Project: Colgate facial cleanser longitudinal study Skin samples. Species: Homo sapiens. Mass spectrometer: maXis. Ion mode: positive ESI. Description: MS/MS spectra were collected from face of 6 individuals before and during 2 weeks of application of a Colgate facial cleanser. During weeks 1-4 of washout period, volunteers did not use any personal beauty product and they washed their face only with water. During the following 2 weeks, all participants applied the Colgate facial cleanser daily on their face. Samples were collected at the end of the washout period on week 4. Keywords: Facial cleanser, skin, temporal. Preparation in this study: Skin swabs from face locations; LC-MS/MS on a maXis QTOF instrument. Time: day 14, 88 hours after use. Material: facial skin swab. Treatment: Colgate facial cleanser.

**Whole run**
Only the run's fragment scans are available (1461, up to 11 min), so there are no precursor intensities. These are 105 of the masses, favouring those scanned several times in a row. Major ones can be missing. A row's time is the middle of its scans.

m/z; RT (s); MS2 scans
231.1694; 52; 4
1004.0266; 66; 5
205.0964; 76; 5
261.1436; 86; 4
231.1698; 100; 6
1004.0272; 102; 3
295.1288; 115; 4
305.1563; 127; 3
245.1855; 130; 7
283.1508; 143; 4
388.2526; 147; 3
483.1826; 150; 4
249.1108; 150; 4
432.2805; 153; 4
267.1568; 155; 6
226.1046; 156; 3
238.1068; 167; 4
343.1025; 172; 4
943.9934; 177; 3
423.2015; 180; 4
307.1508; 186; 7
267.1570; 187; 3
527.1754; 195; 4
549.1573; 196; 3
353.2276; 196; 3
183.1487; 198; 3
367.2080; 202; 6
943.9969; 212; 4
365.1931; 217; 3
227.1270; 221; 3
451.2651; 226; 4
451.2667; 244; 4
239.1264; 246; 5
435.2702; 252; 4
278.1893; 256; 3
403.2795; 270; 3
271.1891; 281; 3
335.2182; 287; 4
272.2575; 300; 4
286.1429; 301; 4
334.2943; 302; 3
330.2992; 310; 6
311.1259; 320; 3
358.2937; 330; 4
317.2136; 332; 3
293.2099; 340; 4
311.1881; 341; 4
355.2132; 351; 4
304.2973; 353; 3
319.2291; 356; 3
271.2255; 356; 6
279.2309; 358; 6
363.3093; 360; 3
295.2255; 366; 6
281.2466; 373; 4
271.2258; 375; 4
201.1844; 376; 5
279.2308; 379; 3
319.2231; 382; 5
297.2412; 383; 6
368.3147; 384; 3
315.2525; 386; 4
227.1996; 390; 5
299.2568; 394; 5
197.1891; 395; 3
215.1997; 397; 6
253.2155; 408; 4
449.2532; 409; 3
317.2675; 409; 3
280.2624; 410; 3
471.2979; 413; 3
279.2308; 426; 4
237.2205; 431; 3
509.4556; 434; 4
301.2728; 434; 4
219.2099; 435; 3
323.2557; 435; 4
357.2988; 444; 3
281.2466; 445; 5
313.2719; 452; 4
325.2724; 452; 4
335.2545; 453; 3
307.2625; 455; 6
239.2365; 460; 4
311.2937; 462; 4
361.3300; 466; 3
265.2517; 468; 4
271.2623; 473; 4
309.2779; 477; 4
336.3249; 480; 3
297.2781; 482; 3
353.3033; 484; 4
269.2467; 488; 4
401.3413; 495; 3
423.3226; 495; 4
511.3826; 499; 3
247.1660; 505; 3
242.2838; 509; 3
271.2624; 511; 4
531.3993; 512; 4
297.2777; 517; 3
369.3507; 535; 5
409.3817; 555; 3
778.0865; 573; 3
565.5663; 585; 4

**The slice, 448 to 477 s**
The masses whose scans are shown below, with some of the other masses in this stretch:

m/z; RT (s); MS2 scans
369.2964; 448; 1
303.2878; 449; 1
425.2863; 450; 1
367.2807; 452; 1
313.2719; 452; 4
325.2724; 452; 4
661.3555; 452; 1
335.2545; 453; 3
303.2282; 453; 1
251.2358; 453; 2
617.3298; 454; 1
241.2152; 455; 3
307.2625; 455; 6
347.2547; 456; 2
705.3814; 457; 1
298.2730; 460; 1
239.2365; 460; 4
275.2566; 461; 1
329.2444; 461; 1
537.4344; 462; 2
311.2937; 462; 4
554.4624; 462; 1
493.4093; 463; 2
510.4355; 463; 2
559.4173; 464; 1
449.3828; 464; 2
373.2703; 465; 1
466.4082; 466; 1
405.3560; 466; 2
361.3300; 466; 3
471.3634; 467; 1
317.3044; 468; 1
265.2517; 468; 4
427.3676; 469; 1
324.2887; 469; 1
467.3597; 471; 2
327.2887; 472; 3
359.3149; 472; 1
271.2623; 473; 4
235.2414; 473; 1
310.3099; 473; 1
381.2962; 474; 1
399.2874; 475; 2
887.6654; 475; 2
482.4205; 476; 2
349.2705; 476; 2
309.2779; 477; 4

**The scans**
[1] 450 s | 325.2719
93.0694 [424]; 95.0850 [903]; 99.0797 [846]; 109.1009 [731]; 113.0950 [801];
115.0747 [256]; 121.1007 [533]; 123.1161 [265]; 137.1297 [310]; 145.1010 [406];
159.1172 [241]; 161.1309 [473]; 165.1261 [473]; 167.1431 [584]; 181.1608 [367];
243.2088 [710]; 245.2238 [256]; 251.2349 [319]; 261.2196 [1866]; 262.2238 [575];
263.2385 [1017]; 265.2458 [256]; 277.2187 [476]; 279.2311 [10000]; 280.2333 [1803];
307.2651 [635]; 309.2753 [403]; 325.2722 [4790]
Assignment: Composition C20H37O3+; not identified further. Confidence 1.00.
Peaks:
93.0694: C7H9+
95.0850: C7H11+
99.0797: C6H11O+
109.1009: C8H13+
113.0950: C7H13O+
121.1007: C9H13+
145.1010: C11H13+
161.1309: C12H17+
165.1261: C11H17O+
167.1431: C11H19O+
243.2088: C18H27+
261.2196: C18H29O+
263.2385: C18H31O+
279.2311: C18H31O2+
307.2651: C20H35O2+
325.2722: C20H37O3+ (precursor)

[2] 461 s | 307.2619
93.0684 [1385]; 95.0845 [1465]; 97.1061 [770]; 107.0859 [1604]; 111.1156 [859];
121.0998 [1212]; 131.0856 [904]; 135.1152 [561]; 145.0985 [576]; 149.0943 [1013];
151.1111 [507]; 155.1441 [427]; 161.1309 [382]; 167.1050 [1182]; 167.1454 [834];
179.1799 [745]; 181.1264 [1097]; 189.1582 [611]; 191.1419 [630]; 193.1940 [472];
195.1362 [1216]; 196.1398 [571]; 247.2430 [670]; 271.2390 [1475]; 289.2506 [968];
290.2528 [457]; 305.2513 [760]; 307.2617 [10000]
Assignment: A weak lead: FA 20:3, C20H34O2, [M+H]+. Confidence 0.50.
Peaks:
93.0684: C7H9+
95.0845: C7H11+
107.0859: C8H11+
111.1156: C8H15+
121.0998: C9H13+
131.0856: C10H11+
151.1111: C10H15O+
155.1441: C10H19O+
161.1309: C12H17+
167.1050: C10H15O2+
179.1799: C13H23+
191.1419: C13H19O+
193.1940: C14H25+
195.1362: C12H19O2+
247.2430: C18H31+
289.2506: C20H33O+
307.2617: C20H35O2+ (precursor)

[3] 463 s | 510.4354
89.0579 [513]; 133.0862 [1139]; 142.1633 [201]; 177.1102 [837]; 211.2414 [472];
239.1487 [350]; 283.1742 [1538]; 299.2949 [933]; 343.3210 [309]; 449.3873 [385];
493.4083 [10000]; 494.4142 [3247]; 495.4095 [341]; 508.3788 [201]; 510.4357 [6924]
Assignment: [M+NH4]+ of C27H56O7; a weak lead is CCCCCCCCCCCCCCCOCCOCCOCCOCCOCCOCCO or something close to it. Confidence 0.62.
Peaks:
211.2414: C15H31+
283.1742: C12H27O7+
493.4083: C27H57O7+
510.4357: C27H60NO7+ (precursor)

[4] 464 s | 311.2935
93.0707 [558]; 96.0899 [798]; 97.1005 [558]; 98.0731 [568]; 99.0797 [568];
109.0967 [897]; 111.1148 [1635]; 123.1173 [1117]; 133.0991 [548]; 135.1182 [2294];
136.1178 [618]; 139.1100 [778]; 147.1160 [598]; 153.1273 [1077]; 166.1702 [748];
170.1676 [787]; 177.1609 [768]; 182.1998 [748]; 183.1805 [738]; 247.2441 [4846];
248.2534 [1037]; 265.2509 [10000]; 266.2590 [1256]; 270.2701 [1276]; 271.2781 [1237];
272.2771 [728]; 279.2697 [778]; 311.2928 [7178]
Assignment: Ion C20H39O2+, likely [M+H]+ of C20H38O2; structure open. Confidence 0.89. Likely class: Fatty Acyls.
Peaks:
93.0707: C7H9+
97.1005: C7H13+
99.0797: C6H11O+
123.1173: C9H15+
147.1160: C11H15+
153.1273: C10H17O+
265.2509: C18H33O+
279.2697: C19H35O+
311.2928: C20H39O2+ (precursor)

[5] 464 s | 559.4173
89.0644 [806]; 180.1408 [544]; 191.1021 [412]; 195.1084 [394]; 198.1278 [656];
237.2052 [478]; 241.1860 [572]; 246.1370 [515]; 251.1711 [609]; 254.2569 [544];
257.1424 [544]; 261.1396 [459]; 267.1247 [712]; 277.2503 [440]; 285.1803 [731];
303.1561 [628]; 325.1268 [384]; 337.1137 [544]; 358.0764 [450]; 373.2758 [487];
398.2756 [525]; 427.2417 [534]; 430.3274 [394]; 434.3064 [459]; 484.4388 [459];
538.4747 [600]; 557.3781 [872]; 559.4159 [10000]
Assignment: Best ion formula, uncertain: C29H60NaO8+. Another ion of the same compound would help confirm this.

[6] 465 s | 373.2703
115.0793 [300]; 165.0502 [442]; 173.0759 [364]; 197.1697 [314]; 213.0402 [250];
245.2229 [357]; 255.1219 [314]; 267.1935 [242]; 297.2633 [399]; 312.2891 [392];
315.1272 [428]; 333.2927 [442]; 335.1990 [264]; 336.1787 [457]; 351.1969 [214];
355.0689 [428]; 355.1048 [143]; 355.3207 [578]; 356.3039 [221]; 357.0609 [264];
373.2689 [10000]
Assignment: Best ion formula, uncertain: C22H38NaO3+. Another ion of the same compound would help confirm this.

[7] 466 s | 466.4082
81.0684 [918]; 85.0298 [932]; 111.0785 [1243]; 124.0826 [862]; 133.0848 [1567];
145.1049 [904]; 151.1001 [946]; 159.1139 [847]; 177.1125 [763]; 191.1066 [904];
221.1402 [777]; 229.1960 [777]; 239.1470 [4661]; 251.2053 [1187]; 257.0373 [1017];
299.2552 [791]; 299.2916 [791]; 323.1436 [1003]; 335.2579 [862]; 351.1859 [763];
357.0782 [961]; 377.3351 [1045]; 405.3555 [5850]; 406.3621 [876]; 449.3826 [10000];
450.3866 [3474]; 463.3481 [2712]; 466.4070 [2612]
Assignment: Best ion formula, uncertain: C25H56NO6+. Another ion of the same compound would help confirm this. Confidence 0.81.
Peaks:
229.1960: C17H25+
239.1470: C10H23O6+
405.3555: C23H49O5+
449.3826: C25H53O6+
466.4070: C25H56NO6+ (precursor)

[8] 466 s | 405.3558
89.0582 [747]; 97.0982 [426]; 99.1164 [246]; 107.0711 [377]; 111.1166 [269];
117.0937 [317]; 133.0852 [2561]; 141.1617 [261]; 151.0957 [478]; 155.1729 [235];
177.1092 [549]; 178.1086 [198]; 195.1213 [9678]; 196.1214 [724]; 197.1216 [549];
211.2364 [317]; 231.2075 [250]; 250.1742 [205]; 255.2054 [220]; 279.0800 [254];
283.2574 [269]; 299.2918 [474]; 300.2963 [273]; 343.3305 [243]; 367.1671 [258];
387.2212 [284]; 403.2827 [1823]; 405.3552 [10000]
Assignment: Ion C23H49O5+, likely [M+H]+ of C23H48O5; structure open. A better scan would help confirm this. Confidence 0.82.
Peaks:
151.0957: C6H15O4+
195.1213: C8H19O5+
299.2918: C19H39O2+
405.3552: C23H49O5+ (precursor)

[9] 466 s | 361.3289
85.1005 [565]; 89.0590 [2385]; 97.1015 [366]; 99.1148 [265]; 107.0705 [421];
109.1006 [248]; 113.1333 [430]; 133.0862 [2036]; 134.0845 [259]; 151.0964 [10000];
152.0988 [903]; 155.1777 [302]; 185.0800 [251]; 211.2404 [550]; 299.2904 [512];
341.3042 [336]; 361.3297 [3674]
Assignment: [M+H]+ of C21H44O4; a weak lead is 2-[2-(2-pentadecoxyethoxy)ethoxy]ethanol, CCCCCCCCCCCCCCCOCCOCCOCCO or something close to it. Confidence 0.67. Likely class: Organooxygen compounds.
Peaks:
85.1005: C6H13+
107.0705: C4H11O3+
113.1333: C8H17+
151.0964: C6H15O4+
211.2404: C15H31+
361.3297: C21H45O4+ (precursor)

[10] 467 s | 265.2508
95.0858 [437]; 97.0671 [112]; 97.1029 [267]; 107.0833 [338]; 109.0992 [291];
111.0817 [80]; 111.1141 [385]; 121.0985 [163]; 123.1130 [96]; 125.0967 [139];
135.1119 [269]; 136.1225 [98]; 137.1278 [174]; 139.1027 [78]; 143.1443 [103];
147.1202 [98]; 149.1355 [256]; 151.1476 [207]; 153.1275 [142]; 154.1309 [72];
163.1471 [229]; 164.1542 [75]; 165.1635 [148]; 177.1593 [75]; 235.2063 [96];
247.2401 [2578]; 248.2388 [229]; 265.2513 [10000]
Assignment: Composition C18H33O+; not identified further. A better scan would help confirm this. Confidence 0.98.
Peaks:
95.0858: C7H11+
125.0967: C8H13O+
151.1476: C11H19+
153.1275: C10H17O+
163.1471: C12H19+
165.1635: C12H21+
247.2401: C18H31+
265.2513: C18H33O+ (precursor)

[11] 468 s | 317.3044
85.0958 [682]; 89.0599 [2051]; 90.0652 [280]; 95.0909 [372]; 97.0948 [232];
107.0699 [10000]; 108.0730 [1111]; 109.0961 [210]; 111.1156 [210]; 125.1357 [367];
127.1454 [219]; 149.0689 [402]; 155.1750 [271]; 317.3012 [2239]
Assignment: Best ion formula, uncertain: C19H41O3+. A better scan would help confirm this. Confidence 0.88.
Peaks:
107.0699: C4H11O3+
317.3012: C19H41O3+ (precursor)
Chance of each structure for C19H40O3 [M+H]+:
2-methoxy-3-pentadecoxypropan-1-ol, CCCCCCCCCCCCCCCOCC(CO)OC (12%)
2-(2-pentadecoxyethoxy)ethanol, CCCCCCCCCCCCCCCOCCOCCO (6%)
3-(7-butylundecoxy)-2-methoxypropan-1-ol, CCCCC(CCCC)CCCCCCOCC(CO)OC (4%)
none of these (78%)

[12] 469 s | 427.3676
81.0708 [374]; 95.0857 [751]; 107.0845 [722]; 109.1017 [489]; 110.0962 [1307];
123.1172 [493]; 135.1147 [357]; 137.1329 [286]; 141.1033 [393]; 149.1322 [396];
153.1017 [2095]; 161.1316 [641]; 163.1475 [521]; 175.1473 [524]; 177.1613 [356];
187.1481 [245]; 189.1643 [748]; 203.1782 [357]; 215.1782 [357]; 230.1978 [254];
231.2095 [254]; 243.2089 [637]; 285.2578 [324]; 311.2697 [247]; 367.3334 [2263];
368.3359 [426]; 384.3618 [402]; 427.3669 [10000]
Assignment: Ion C28H47N2O+, likely [M+H]+ of C28H46N2O; structure open. A better scan would help confirm this. Confidence 0.75.
Peaks:
81.0708: C6H9+
95.0857: C7H11+
107.0845: C8H11+
109.1017: C8H13+
110.0962: C7H12N+
123.1172: C9H15+
137.1329: C10H17+
141.1033: C7H13N2O+
149.1322: C11H17+
153.1017: C8H13N2O+
161.1316: C12H17+
163.1475: C12H19+
175.1473: C13H19+
187.1481: C14H19+
189.1643: C14H21+
203.1782: C15H23+
215.1782: C16H23+
231.2095: C17H27+
243.2089: C18H27+
285.2578: C21H33+
367.3334: C27H43+
384.3618: C27H46N+
427.3669: C28H47N2O+ (precursor)

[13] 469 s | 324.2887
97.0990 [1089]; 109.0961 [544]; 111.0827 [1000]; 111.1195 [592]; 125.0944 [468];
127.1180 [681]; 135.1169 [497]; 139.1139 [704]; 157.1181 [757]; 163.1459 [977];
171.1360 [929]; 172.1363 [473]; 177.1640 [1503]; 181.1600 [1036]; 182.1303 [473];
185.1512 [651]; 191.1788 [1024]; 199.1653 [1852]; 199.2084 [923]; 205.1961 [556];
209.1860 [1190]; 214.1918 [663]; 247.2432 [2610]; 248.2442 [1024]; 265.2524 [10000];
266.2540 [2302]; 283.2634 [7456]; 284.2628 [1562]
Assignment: Composition C20H38NO2+; not identified further. A better scan would help confirm this. Confidence 0.97.
Peaks:
135.1169: C10H15+
177.1640: C13H21+
191.1788: C14H23+
205.1961: C15H25+
247.2432: C18H31+
265.2524: C18H33O+
283.2634: C18H35O2+

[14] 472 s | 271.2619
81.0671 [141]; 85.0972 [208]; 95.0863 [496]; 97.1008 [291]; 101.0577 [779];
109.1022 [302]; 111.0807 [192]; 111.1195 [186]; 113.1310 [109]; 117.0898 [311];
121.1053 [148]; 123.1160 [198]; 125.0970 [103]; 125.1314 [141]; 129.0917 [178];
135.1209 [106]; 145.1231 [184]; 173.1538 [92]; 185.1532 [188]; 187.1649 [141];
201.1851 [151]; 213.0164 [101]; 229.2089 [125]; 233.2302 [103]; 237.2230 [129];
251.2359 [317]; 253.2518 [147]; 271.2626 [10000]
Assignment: Composition C17H35O2+; not identified further.

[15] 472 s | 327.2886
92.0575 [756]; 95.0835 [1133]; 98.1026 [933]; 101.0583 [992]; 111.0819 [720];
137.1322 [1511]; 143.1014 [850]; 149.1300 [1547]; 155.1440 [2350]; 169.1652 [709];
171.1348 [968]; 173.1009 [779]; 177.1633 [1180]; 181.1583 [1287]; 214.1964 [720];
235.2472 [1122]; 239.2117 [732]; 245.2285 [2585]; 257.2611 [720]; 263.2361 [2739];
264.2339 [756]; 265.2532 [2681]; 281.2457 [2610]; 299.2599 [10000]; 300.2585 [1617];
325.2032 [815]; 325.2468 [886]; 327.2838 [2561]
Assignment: Best ion formula, uncertain: C20H39O3+. Confidence 0.84.
Peaks:
101.0583: C5H9O2+
137.1322: C10H17+
155.1440: C10H19O+
177.1633: C13H21+
181.1583: C12H21O+
263.2361: C18H31O+
265.2532: C18H33O+
281.2457: C18H33O2+
299.2599: C18H35O3+
Chance of each structure for C20H38O3 [M+H]+:
ethyl 8-(3-octyloxiran-2-yl)octanoate, CCCCCCCCC1OC1CCCCCCCC(=O)OCC (6%)
ethyl 10-oxooctadecanoate, CCCCCCCCC(=O)CCCCCCCCC(=O)OCC (4%)
ethyl 8-oxooctadecanoate, CCCCCCCCCCC(=O)CCCCCCC(=O)OCC (4%)
none of these (86%)

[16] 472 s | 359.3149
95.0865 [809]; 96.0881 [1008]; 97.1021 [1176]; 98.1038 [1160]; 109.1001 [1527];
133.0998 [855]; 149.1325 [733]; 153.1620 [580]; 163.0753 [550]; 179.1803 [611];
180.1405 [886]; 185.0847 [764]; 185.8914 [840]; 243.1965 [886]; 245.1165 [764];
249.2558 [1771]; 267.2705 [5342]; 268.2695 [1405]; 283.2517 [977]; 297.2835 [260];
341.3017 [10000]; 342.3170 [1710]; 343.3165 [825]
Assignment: A weak lead: MG 18:0, C21H42O4, [M+H]+. Confidence 0.64.
Peaks:
95.0865: C7H11+
97.1021: C7H13+
109.1001: C8H13+
133.0998: C10H13+
149.1325: C11H17+
179.1803: C13H23+
243.1965: C14H27O3+
249.2558: C18H33+
341.3017: C21H41O3+

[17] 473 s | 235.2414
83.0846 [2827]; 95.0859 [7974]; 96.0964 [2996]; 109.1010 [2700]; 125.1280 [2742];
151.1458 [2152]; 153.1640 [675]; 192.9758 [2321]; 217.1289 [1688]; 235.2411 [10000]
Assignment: Best ion formula, uncertain: C17H31+. Confidence 0.89.
Peaks:
83.0846: C6H11+
95.0859: C7H11+
109.1010: C8H13+
153.1640: C11H21+
235.2411: C17H31+ (precursor)

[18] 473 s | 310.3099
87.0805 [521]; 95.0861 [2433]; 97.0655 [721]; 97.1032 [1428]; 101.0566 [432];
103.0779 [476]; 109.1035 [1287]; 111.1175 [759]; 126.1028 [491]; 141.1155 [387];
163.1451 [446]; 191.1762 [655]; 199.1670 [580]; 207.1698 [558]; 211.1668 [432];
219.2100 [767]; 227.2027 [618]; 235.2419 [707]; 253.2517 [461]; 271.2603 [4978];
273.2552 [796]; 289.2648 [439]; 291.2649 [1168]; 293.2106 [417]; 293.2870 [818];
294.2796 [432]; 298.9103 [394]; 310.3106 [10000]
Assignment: Best ion formula, uncertain: C20H40NO+.

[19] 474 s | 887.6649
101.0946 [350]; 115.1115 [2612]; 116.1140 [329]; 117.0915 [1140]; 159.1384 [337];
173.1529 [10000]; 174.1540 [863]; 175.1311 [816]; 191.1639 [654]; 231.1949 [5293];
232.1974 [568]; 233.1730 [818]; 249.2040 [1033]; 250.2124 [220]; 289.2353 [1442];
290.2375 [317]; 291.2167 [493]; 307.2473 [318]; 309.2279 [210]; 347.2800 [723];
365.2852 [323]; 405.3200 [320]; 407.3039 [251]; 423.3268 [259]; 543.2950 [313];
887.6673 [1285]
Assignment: Best ion formula, uncertain: C46H95O15+. Confidence 0.64.
Peaks:
115.1115: C7H15O+
117.0915: C6H13O2+
173.1529: C10H21O2+
191.1639: C10H23O3+
231.1949: C13H27O3+
233.1730: C12H25O4+
249.2040: C13H29O4+
289.2353: C16H33O4+
291.2167: C15H31O5+
347.2800: C19H39O5+
887.6673: C46H95O15+ (precursor)
Chance of each structure for C46H94O15 [M+H]+:
CCCCOCC(C)OCC(C)OCC(C)OCC(C)OCC(C)OCC(C)OCC(C)OCC(C)OCC(C)OCC(C)OCC(C)OCC(C)OCC(C)OCC(C)O (37%)
CCCCOC(C)COC(C)COC(C)COC(C)COC(C)COC(C)COC(C)COC(C)COC(C)COC(C)COC(C)COC(C)COC(C)COC(C)CO (14%)
none of these (49%)

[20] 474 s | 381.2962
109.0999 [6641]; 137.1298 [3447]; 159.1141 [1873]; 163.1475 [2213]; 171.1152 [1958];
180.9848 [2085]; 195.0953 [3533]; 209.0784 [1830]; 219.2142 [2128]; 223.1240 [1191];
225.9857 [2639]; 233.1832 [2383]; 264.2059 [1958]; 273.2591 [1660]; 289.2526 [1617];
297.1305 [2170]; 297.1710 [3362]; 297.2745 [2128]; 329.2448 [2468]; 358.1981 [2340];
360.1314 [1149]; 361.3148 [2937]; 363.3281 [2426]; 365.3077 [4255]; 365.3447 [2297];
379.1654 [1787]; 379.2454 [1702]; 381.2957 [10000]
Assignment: Elutes with scan 16, and together they fit one molecule, C21H42O4, as [M+H]+ there and [M+Na]+ here. So this ion is probably C21H42NaO4+.

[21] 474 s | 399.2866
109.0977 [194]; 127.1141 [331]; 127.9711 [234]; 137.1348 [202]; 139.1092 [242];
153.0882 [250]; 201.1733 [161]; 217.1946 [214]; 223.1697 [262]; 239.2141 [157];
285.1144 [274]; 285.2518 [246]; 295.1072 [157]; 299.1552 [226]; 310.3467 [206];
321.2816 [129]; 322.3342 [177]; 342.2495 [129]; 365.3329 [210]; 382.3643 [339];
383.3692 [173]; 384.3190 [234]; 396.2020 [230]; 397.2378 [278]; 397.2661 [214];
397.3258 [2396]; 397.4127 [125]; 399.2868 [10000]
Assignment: Best ion formula, uncertain: C24H40NaO3+. Another ion of the same compound would help confirm this.

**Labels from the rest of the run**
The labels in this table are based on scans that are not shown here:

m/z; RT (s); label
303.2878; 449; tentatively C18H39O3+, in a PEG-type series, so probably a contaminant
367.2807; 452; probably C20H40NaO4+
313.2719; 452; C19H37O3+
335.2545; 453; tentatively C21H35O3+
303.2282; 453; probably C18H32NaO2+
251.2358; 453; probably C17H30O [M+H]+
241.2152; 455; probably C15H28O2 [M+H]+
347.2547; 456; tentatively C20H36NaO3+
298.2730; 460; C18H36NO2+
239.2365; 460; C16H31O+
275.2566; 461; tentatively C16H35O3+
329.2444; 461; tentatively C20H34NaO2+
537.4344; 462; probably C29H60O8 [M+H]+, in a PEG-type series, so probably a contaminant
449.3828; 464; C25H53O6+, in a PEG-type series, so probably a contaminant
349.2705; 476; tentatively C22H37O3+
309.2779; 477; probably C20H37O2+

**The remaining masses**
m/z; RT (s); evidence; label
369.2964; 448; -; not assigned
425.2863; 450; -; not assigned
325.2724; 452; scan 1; C20H37O3+
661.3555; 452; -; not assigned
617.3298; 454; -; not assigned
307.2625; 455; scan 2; tentatively FA 20:3, C20H34O2 [M+H]+
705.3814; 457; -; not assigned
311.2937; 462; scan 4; probably C20H38O2 [M+H]+
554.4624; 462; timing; probably [M+NH4]+ of the molecule that gives 537.4344 (C29H60O8), in a PEG-type series, so probably a contaminant
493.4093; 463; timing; probably [M+H]+ of the molecule that gives 510.4355 (tentatively CCCCCCCCCCCCCCCOCCOCCOCCOCCOCCOCCO or an isomer), usually a lab contaminant
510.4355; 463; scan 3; tentatively CCCCCCCCCCCCCCCOCCOCCOCCOCCOCCOCCO or an isomer, C27H56O7 [M+NH4]+, usually a lab contaminant
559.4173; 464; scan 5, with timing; probably [M+Na]+ of the molecule that gives 537.4344 (C29H60O8), in a PEG-type series, so probably a contaminant
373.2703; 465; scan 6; tentatively C22H38NaO3+
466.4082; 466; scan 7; tentatively C25H56NO6+
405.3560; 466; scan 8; probably C23H48O5 [M+H]+, in a PEG-type series, so probably a contaminant
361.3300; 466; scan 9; tentatively 2-[2-(2-pentadecoxyethoxy)ethoxy]ethanol or an isomer, C21H44O4 [M+H]+, usually a lab contaminant
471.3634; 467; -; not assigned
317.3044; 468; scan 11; tentatively C19H41O3+, in a PEG-type series, so probably a contaminant
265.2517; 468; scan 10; probably C18H33O+
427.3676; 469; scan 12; probably C28H46N2O [M+H]+
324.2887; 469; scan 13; probably C20H38NO2+
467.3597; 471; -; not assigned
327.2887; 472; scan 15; tentatively C20H39O3+
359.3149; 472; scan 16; tentatively MG 18:0, C21H42O4 [M+H]+
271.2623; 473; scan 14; probably C17H35O2+
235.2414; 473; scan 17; tentatively C17H31+
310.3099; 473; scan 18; tentatively C20H40NO+
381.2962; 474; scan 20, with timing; probably [M+Na]+ of the molecule that gives 359.3149 (tentatively MG 18:0)
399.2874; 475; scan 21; tentatively C24H40NaO3+
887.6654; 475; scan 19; tentatively C46H95O15+
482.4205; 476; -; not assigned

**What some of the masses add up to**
- At 462 s, 3 masses probably come from one molecule, C29H60O8, in a PEG-type series, so probably a contaminant: 537.4344 [M+H]+, 559.4173 [M+Na]+ and 554.4624 [M+NH4]+.
- At 463 s, 2 masses probably come from one molecule, tentatively CCCCCCCCCCCCCCCOCCOCCOCCOCCOCCOCCO or an isomer (C27H56O7), usually a lab contaminant: 510.4355 [M+NH4]+ and 493.4093 [M+H]+.
- At 472 s, 2 masses probably come from one molecule, tentatively MG 18:0 (C21H42O4): 359.3149 [M+H]+ and 381.2962 [M+Na]+.